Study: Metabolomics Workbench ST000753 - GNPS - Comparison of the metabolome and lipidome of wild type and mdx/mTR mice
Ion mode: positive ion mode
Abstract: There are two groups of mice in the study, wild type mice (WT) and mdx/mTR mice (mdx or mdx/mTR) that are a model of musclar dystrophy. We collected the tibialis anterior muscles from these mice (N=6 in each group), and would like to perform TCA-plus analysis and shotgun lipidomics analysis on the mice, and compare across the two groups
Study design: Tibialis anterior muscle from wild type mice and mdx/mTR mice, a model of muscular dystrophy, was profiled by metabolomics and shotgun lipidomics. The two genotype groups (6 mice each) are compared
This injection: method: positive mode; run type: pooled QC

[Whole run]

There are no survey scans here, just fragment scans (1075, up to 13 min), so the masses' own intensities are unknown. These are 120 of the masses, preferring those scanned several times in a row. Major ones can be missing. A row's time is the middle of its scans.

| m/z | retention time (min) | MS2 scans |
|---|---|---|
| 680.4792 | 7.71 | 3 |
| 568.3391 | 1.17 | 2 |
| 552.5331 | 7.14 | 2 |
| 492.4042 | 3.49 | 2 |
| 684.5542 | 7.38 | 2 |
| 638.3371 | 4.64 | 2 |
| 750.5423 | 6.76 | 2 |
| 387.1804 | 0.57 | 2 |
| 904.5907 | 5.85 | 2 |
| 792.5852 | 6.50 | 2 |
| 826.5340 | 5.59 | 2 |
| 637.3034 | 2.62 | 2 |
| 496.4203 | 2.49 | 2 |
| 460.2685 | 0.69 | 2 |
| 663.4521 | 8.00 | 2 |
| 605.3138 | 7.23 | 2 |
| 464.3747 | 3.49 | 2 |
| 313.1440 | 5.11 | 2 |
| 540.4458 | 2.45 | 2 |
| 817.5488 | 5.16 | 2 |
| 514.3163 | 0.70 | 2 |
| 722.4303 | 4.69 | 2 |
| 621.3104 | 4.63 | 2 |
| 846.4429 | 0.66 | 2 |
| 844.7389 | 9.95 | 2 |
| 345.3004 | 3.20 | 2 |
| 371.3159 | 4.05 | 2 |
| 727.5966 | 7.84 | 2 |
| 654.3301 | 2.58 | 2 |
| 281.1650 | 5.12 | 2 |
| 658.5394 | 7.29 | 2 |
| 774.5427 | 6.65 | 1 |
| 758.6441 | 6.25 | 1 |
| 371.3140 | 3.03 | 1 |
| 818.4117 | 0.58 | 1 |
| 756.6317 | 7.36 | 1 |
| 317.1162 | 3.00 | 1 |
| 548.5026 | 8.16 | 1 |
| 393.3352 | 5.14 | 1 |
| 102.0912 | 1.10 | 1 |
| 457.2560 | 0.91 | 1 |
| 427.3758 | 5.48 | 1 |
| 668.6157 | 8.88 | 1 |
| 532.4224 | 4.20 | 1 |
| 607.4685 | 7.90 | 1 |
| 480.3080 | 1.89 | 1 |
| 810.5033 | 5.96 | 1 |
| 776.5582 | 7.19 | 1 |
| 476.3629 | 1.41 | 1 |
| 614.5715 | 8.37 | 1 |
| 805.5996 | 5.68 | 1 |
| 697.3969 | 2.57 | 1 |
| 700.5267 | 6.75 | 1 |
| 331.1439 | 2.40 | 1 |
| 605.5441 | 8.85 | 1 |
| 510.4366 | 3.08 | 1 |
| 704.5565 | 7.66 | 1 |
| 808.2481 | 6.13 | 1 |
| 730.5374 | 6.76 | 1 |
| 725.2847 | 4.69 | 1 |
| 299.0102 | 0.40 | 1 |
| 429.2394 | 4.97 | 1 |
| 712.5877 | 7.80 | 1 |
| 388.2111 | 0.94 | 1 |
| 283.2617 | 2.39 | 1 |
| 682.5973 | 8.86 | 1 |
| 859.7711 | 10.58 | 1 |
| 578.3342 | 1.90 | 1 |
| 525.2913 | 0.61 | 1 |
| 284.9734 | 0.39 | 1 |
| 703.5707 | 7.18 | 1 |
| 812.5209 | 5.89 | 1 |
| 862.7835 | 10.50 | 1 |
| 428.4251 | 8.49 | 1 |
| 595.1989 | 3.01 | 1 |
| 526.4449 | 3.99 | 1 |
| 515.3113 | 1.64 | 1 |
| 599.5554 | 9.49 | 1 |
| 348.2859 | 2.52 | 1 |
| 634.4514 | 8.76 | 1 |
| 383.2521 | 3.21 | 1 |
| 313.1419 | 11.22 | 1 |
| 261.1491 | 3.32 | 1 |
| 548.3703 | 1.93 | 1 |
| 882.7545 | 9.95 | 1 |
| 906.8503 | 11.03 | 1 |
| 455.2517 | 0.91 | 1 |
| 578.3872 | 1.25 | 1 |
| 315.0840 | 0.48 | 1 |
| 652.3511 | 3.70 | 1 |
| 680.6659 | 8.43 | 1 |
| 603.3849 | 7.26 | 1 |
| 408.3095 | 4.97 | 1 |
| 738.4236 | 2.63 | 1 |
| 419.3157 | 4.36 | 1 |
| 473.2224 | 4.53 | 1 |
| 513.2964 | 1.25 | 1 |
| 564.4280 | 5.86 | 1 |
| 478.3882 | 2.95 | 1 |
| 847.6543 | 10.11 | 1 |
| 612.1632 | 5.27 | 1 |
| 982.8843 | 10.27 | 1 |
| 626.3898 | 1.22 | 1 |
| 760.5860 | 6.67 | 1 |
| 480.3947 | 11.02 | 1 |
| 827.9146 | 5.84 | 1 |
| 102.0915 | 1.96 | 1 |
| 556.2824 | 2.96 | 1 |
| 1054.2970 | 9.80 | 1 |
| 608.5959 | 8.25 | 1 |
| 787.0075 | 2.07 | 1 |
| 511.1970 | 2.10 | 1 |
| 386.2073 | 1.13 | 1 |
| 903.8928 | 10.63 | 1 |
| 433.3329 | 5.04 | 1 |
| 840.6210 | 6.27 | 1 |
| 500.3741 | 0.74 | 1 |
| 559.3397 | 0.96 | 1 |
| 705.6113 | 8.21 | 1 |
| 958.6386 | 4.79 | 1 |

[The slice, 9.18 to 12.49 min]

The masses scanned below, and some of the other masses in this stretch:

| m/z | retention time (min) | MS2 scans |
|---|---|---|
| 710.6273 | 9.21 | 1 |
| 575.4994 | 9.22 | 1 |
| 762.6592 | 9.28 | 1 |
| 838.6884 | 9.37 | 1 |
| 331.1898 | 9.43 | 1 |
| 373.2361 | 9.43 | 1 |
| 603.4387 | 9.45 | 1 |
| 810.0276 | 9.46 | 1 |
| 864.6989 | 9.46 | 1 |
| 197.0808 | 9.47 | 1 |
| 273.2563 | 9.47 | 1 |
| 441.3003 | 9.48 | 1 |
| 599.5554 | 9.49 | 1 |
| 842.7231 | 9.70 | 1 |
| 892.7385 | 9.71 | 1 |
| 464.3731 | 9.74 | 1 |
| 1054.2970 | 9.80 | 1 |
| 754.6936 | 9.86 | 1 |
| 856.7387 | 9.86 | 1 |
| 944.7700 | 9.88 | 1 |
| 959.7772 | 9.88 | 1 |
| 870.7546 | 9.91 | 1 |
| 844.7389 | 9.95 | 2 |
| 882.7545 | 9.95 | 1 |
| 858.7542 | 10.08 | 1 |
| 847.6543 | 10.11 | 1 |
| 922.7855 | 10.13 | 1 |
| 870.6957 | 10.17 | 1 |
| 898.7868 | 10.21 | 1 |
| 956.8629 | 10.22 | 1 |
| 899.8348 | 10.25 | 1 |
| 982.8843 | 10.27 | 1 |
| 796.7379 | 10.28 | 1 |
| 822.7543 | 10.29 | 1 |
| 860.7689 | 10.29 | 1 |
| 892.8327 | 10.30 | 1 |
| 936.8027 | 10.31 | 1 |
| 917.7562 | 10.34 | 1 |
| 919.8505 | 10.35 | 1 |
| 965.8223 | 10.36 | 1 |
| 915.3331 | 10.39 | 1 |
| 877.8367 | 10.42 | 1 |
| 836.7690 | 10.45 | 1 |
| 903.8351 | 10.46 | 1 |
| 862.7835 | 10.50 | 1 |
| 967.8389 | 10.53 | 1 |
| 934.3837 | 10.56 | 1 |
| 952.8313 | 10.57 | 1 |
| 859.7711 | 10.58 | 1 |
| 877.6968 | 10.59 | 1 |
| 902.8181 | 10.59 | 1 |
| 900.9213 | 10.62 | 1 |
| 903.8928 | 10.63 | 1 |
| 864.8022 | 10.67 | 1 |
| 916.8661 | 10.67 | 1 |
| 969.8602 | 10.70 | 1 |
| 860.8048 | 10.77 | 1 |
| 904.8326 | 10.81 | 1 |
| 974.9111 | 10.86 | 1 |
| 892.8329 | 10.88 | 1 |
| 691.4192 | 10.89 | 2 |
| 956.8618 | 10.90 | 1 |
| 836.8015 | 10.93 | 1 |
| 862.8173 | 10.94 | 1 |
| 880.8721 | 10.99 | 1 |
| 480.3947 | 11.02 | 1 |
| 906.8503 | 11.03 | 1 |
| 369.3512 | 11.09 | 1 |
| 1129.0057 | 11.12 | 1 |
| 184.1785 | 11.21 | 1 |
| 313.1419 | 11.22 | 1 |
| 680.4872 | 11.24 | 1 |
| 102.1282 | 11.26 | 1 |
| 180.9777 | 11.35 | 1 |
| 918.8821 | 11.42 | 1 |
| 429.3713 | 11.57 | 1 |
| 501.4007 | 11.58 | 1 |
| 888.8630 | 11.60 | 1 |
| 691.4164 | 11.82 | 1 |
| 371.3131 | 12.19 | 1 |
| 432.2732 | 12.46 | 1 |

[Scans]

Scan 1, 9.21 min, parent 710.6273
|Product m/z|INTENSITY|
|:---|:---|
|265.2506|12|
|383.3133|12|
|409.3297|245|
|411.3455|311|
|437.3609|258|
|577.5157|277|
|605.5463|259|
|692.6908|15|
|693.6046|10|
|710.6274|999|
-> triacylglycerol; TG 40:1; C43H80O6; [M+NH4]+.
Fragment ions: 409.3297 C25H45O4+ | 411.3455 C25H47O4+ | 437.3609 C27H49O4+ | 577.5157 C37H69O4+ (C6H15NO2 lost) | 605.5463 C39H73O4+ (C4H11NO2 lost) | 710.6274 C43H84NO6+ precursor

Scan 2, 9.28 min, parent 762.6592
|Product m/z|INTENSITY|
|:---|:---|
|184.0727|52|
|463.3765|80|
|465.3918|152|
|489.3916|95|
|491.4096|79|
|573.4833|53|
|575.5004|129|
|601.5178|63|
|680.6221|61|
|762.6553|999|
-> [M+NH4]+ of TG 44:3, C47H84O6 (rule-based lipid annotation). Sum composition; the individual chains are not resolved.
Fragment ions: 463.3765 C29H51O4+ | 465.3918 C29H53O4+ | 489.3916 C31H53O4+ | 491.4096 C31H55O4+ | 573.4833 C37H65O4+ (C10H23NO2 lost) | 575.5004 C37H67O4+ (C10H21NO2 lost) | 601.5178 C39H69O4+ (C8H19NO2 lost) | 762.6553 C47H88NO6+ precursor

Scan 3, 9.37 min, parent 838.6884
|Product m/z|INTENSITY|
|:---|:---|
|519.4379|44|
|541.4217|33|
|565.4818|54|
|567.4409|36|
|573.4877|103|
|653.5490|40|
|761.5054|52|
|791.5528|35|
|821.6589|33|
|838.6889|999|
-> Level 3: TG 50:7 | C53H88O6 | [M+NH4]+. Only the total of carbons and double bonds is known.
Fragment ions: 519.4379 C33H59O4+ | 541.4217 C35H57O4+ | 565.4818 C35H65O5+ | 567.4409 C37H59O4+ | 573.4877 C37H65O4+ | 653.5490 C43H73O4+ (C10H19NO2 lost) | 821.6589 C53H89O6+ (NH3 lost) | 838.6889 C53H92NO6+ precursor

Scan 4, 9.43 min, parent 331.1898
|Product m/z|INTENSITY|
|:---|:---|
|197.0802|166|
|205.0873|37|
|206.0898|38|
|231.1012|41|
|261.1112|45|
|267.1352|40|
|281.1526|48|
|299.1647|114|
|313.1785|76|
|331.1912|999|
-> The ion is C20H27O4+. Confidence 0.99.
Fragment ions: 197.0802 C10H13O4+ (C10H14 lost) | 231.1012 C14H15O3+ (C6H12O lost) | 261.1112 C15H17O4+ (C5H10 lost) | 281.1526 C19H21O2+ | 299.1647 C19H23O3+ (CH4O lost) | 313.1785 C20H25O3+ (H2O lost) | 331.1912 C20H27O4+ precursor

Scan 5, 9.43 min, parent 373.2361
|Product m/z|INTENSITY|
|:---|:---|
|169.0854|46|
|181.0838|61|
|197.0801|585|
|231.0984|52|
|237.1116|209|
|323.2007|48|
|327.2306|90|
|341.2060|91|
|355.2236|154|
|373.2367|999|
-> The ion is C23H33O4+. Confidence 0.98.
Fragment ions: 169.0854 C9H13O3+ | 197.0801 C10H13O4+ (C13H20 lost) | 237.1116 C13H17O4+ (C10H16 lost) | 323.2007 C22H27O2+ | 327.2306 C22H31O2+ (CH2O2 lost) | 355.2236 C23H31O3+ (H2O lost) | 373.2367 C23H33O4+ precursor
Chance of each structure for C23H32O4 [M+H]+: Metachromin T, COc1cc(OC)c2c(c1O)C=CC(C)(CCC1(C)CCC=C(C)C1C)O2: 0.05 | CC=C(CC1=C(C)C(=O)C(OC)=C(OC)C1=O)CC(C)(C)CC=C1CC1C: 0.04 | COC1=CC(=O)C(OC)=C(CC2(C)C(C)CCC3(C)C(C)=CCCC32)C1=O: 0.03 | not listed: 0.88

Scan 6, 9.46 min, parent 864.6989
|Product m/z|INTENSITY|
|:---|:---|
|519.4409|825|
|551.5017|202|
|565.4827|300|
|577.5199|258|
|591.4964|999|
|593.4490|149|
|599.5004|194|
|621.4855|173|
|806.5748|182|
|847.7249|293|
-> Best ion formula, uncertain: C55H92NO6+. The selected precursor is its M+2 isotope peak. Confidence 0.57.

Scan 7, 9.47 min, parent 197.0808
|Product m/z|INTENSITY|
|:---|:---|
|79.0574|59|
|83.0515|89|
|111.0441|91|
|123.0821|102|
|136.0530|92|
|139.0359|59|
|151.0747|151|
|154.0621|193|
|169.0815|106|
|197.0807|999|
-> The ion is C10H13O4+. This scan alone may not settle the call.

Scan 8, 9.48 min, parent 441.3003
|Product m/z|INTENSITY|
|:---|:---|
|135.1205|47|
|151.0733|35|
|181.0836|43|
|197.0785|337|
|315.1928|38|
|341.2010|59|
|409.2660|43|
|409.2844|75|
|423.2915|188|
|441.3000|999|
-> Best ion formula, uncertain: C28H41O4+. This spectrum alone may not be enough to confirm it.

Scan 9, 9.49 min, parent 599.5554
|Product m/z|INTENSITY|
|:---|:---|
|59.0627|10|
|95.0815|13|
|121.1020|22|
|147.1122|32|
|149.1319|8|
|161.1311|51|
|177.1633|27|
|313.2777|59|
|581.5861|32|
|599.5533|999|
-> Low-mass fragments fit 149.1319 C11H17+, 147.1122 C6H15N2O2+.

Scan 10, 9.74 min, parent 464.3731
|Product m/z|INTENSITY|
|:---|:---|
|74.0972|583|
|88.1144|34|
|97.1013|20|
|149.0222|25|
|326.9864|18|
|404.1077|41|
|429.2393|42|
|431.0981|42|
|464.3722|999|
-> Best ion formula, uncertain: C28H50NO4+. Confidence 0.75.
Fragment ions: 74.0972 C4H12N+ | 149.0222 C8H5O3+ | 464.3722 C28H50NO4+ precursor

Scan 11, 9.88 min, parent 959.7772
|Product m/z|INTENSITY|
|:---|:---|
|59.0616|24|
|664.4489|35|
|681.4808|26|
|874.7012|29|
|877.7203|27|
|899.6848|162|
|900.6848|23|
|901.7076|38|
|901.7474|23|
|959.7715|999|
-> Best ion formula, uncertain: C61H103N2O6+. Another ion of the same compound would help confirm this.

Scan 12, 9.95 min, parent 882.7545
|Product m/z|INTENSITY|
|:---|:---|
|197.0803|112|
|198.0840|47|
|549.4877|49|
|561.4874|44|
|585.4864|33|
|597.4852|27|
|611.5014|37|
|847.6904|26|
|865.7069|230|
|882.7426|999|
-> The ion is C56H100NO6+. Confidence 0.99. Likely class: Glycerolipids.
Fragment ions: 197.0803 C10H13O4+ | 549.4877 C35H65O4+ | 561.4874 C36H65O4+ | 585.4864 C38H65O4+ | 597.4852 C39H65O4+ | 611.5014 C40H67O4+ | 882.7426 C56H100NO6+ precursor

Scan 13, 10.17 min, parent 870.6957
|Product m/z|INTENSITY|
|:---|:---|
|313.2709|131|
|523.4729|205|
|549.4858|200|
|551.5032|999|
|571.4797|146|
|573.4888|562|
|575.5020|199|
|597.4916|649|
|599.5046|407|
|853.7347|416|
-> Best ion formula, uncertain: C52H97KNO6+. Another ion of the same compound would help confirm this. Confidence 0.74.
Fragment ions: 313.2709 C19H37O3+ | 523.4729 C33H63O4+ | 549.4858 C35H65O4+ | 551.5032 C35H67O4+ | 573.4888 C37H65O4+ | 575.5020 C37H67O4+ | 599.5046 C39H67O4+

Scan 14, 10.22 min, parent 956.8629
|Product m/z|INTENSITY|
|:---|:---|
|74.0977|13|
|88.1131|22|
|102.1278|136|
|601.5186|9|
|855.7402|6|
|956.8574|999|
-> Best ion formula, uncertain: C61H114NO6+. Confidence 0.90. Likely class: Glycerolipids.
Fragment ions: 601.5186 C39H69O4+ | 855.7402 C55H99O6+ (C6H15N lost) | 956.8574 C61H114NO6+ precursor

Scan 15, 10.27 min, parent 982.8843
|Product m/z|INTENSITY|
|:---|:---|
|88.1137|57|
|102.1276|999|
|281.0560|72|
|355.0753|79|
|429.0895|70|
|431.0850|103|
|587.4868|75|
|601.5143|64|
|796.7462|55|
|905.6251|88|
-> Best ion formula, uncertain: C63H116NO6+. This scan alone may not settle the call. Confidence 0.69.
Fragment ions: 601.5143 C39H69O4+

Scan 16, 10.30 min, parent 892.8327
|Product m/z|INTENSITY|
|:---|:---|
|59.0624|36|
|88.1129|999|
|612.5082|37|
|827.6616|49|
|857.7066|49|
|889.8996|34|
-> Best ion formula, uncertain: C56H110NO6+. This scan alone may not settle the call. Confidence 0.73.

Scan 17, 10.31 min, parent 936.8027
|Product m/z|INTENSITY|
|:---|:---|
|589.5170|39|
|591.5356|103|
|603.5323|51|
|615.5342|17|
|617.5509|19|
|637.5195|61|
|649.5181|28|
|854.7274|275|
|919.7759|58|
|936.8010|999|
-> The ion is C60H106NO6+. Confidence 0.99. Likely class: Glycerolipids.
Fragment ions: 589.5170 C38H69O4+ | 603.5323 C39H71O4+ | 615.5342 C40H71O4+ | 617.5509 C40H73O4+ | 637.5195 C42H69O4+ | 649.5181 C43H69O4+ | 919.7759 C60H103O6+ (NH3 lost) | 936.8010 C60H106NO6+ precursor

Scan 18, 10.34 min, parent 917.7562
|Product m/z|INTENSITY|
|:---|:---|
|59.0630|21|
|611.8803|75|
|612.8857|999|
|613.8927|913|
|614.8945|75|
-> The ion is C58H102NaO6+. Another ion of the same compound would help confirm this. Some main peaks are unassigned, so the spectrum may be mixed.

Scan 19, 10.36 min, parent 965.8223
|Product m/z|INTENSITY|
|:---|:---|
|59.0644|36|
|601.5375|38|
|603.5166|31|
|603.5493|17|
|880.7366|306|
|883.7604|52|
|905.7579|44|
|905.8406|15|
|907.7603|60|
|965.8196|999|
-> Best ion formula, uncertain: C61H109N2O6+. Another ion of the same compound would help confirm this. Confidence 0.78.
Fragment ions: 601.5375 C36H73O6+ | 603.5493 C43H71O+ | 880.7366 C56H98NO6+ (C5H11N lost) | 883.7604 C59H99N2O3+ | 905.7579 C59H101O6+ (C2H8N2 lost) | 907.7603 C58H101NO6+• | 965.8196 C61H109N2O6+ precursor

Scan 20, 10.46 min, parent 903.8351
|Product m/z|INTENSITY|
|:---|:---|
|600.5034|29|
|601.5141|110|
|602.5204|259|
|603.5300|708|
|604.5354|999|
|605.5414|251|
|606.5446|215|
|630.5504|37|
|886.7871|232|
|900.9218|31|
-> Best ion formula, uncertain: C58H111O6+. Another ion of the same compound would help confirm this.

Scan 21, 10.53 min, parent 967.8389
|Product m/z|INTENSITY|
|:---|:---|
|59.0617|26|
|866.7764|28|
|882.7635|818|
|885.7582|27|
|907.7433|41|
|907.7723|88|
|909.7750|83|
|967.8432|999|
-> Best ion formula, uncertain: C61H111N2O6+. Another ion of the same compound would help confirm this. Confidence 0.73.
Fragment ions: 882.7635 C60H100NO3+ | 907.7723 C59H103O6+ (C2H8N2 lost) | 909.7750 C58H103NO6+• | 967.8432 C61H111N2O6+ precursor

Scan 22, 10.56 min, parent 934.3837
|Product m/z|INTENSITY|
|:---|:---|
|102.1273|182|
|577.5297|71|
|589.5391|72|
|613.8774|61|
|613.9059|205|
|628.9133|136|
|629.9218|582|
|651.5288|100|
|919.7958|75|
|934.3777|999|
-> Low-mass fragments fit 102.1273 C6H16N+.

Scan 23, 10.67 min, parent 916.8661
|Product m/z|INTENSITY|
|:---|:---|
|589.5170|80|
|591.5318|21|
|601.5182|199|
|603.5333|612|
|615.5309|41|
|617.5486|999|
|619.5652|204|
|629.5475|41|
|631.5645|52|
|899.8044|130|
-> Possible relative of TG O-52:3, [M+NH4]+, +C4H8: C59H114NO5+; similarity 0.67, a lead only.

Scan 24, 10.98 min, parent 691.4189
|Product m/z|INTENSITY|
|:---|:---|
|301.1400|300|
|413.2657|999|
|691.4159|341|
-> Best ion formula, uncertain: C40H60NaO8+. This scan alone may not settle the call. Confidence 0.87.
Fragment ions: 301.1400 C16H22NaO4+ | 691.4159 C40H60NaO8+ precursor

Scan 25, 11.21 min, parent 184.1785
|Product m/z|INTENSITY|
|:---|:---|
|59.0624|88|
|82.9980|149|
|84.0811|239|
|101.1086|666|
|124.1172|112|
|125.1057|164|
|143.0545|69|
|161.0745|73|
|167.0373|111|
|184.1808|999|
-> Losses from the precursor: C3H9N to 125.1057.

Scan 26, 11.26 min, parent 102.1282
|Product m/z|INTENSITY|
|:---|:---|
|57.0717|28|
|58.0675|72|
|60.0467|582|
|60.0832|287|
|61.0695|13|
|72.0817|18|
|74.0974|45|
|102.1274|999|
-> Best ion formula, uncertain: C6H16N+.

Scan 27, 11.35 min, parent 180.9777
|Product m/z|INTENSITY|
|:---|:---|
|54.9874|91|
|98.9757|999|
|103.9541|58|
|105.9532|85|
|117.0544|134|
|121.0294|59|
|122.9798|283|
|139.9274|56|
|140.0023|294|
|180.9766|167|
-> Reads as inorganic or metal-containing ion. Confidence 0.80.

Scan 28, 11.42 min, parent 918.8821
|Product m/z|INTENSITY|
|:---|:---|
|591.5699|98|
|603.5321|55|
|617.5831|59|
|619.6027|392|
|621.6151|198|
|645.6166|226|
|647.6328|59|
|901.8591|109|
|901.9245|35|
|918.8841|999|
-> Best ion formula, uncertain: C59H116NO5+.
Fragment ions: 591.5699 C39H75O3+ | 617.5831 C41H77O3+ | 619.6027 C41H79O3+ | 621.6151 C41H81O3+ | 645.6166 C43H81O3+ | 647.6328 C43H83O3+ | 901.8591 C59H113O5+ (NH3 lost) | 918.8841 C59H116NO5+ precursor

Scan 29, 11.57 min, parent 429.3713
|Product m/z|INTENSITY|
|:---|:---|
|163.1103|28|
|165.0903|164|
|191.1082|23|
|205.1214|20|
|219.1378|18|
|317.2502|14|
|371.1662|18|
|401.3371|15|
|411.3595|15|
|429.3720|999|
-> The ion is C29H49O2+. This scan alone may not settle the call. Confidence 0.93.
Fragment ions: 163.1103 C11H15O+ | 165.0903 C10H13O2+ | 205.1214 C13H17O2+ | 219.1378 C14H19O2+ | 411.3595 C29H47O+ (H2O lost) | 429.3720 C29H49O2+ precursor
Chance of each structure: Cc1c(C)c2c(c(C)c1O)C=CC(C)(CCCC(C)CCCC(C)CCCC(C)C)O2 as [M+H]+: 0.10 | Tocopherylquinone, CC1=C(C)C(=O)C(CCC(C)(O)CCCC(C)CCCC(C)CCCC(C)C)=C(C)C1=O as [M+H-H2O]+: 0.07 | Cc1c(C)c2c(c(C)c1O)CCC(C)(CCCC(C)CCCC(C)CCCC(C)(C)O)O2 as [M+H-H2O]+: 0.03 | 13-hydroxy-alpha-tocopherol, Cc1c(C)c2c(c(C)c1O)CCC(C)(CCCC(C)CCCC(C)CCCC(C)CO)O2 as [M+H-H2O]+: 0.03 | not listed: 0.77

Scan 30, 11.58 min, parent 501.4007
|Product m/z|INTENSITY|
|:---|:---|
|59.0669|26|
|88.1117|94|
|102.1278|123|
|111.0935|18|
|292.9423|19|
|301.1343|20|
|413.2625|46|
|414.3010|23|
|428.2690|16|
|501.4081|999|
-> Low-mass fragments fit 102.1278 C6H16N+, 88.1117 C5H14N+.

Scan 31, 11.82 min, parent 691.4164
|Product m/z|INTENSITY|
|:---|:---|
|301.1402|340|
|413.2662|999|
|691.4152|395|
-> Best ion formula, uncertain: C40H60NaO8+. Confidence 0.67.
Fragment ions: 301.1402 C16H22NaO4+ | 691.4152 C40H60NaO8+ precursor

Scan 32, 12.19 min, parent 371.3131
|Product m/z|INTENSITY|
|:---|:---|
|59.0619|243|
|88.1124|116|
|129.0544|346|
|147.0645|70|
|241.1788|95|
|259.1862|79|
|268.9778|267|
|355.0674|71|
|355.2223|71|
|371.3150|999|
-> The ion is C22H43O4+. This scan alone may not settle the call.

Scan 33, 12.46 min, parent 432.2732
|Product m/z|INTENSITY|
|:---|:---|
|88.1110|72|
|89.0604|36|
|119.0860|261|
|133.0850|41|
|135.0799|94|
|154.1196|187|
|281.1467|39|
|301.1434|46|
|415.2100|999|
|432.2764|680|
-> Low-mass fragments fit 119.0860 C9H11+, 88.1110 C5H14N+.

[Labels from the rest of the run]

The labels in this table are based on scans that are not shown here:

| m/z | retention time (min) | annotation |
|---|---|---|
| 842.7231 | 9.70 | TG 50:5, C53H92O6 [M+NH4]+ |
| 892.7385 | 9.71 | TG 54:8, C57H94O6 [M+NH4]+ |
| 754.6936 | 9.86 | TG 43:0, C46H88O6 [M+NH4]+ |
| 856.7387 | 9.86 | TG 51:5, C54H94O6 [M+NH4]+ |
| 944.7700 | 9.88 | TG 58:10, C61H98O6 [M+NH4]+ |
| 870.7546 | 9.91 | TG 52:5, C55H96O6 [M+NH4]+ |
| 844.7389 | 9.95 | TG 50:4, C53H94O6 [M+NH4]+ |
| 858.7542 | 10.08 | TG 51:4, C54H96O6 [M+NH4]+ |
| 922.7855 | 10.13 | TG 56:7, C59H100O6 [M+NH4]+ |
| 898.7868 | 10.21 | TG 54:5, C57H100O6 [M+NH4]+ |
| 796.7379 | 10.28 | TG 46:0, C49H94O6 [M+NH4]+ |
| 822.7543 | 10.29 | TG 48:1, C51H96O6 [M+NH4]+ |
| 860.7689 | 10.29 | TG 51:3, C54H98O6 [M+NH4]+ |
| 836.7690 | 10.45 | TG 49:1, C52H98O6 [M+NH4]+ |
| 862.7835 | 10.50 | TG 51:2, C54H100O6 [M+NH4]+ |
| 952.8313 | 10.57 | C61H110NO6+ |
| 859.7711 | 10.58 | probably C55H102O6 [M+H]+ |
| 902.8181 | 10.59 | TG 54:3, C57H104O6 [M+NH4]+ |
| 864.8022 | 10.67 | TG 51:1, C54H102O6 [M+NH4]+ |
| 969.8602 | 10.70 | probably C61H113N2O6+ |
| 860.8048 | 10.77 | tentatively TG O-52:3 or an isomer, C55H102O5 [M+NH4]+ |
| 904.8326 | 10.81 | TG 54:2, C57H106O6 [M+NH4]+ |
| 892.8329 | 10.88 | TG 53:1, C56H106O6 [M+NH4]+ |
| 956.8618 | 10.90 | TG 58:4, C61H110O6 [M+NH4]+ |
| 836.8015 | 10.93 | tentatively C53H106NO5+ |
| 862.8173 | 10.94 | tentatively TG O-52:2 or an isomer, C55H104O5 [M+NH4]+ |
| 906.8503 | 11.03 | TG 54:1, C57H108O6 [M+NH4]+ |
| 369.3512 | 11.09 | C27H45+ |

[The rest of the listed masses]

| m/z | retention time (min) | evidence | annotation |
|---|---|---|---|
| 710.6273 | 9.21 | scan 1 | TG 40:1, C43H80O6 [M+NH4]+ |
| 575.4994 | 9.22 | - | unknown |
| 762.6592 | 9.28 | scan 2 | TG 44:3, C47H84O6 [M+NH4]+ |
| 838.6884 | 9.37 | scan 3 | TG 50:7, C53H88O6 [M+NH4]+ |
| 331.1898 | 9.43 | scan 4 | C20H27O4+ |
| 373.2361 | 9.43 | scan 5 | C23H33O4+ |
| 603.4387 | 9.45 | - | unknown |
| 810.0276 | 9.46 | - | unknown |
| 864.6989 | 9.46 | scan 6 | perhaps an isotope peak of C55H92NO6+ |
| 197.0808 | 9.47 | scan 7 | probably C10H13O4+ |
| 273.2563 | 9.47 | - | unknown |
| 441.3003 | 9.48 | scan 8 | tentatively C28H41O4+ |
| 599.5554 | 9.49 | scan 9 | unknown |
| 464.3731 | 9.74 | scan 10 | tentatively C28H50NO4+ |
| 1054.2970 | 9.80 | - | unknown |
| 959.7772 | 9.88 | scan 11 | tentatively C61H103N2O6+ |
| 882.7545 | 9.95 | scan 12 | C56H100NO6+ |
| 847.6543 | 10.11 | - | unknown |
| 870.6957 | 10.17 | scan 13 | tentatively C52H97KNO6+ |
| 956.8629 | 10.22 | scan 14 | tentatively C61H114NO6+ |
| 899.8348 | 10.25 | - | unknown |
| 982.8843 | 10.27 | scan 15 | tentatively C63H116NO6+ |
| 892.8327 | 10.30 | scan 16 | tentatively C56H110NO6+ |
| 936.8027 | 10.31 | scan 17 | C60H106NO6+ |
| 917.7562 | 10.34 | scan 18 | probably C58H102NaO6+ (the spectrum may be mixed) |
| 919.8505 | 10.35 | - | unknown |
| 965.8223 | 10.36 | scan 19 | tentatively C61H109N2O6+ |
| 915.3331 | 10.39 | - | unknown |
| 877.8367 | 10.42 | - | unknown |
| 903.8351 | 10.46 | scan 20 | tentatively C58H111O6+ |
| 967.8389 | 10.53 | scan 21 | tentatively C61H111N2O6+ |
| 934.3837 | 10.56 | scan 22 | unknown |
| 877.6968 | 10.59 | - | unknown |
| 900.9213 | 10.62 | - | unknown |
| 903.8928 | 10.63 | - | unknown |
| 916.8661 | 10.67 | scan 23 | unknown |
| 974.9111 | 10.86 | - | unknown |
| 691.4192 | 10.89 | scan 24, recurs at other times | tentatively C40H60NaO8+ (perhaps background, or a peak's tail) |
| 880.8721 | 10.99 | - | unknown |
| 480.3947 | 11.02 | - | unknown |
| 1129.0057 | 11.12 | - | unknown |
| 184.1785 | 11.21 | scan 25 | unknown |
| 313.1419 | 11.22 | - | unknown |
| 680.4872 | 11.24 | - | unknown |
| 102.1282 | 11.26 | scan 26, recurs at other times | tentatively C6H16N+ (perhaps background, or a peak's tail) |
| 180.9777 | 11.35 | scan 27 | probably an inorganic or metal-containing ion |
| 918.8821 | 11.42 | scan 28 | tentatively C59H116NO5+ |
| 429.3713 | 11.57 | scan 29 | probably C29H49O2+ |
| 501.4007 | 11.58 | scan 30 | unknown |
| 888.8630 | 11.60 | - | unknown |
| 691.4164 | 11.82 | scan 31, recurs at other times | tentatively C40H60NaO8+ (perhaps background, or a peak's tail) |
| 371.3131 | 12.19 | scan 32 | probably C22H43O4+ |
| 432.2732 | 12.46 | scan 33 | unknown |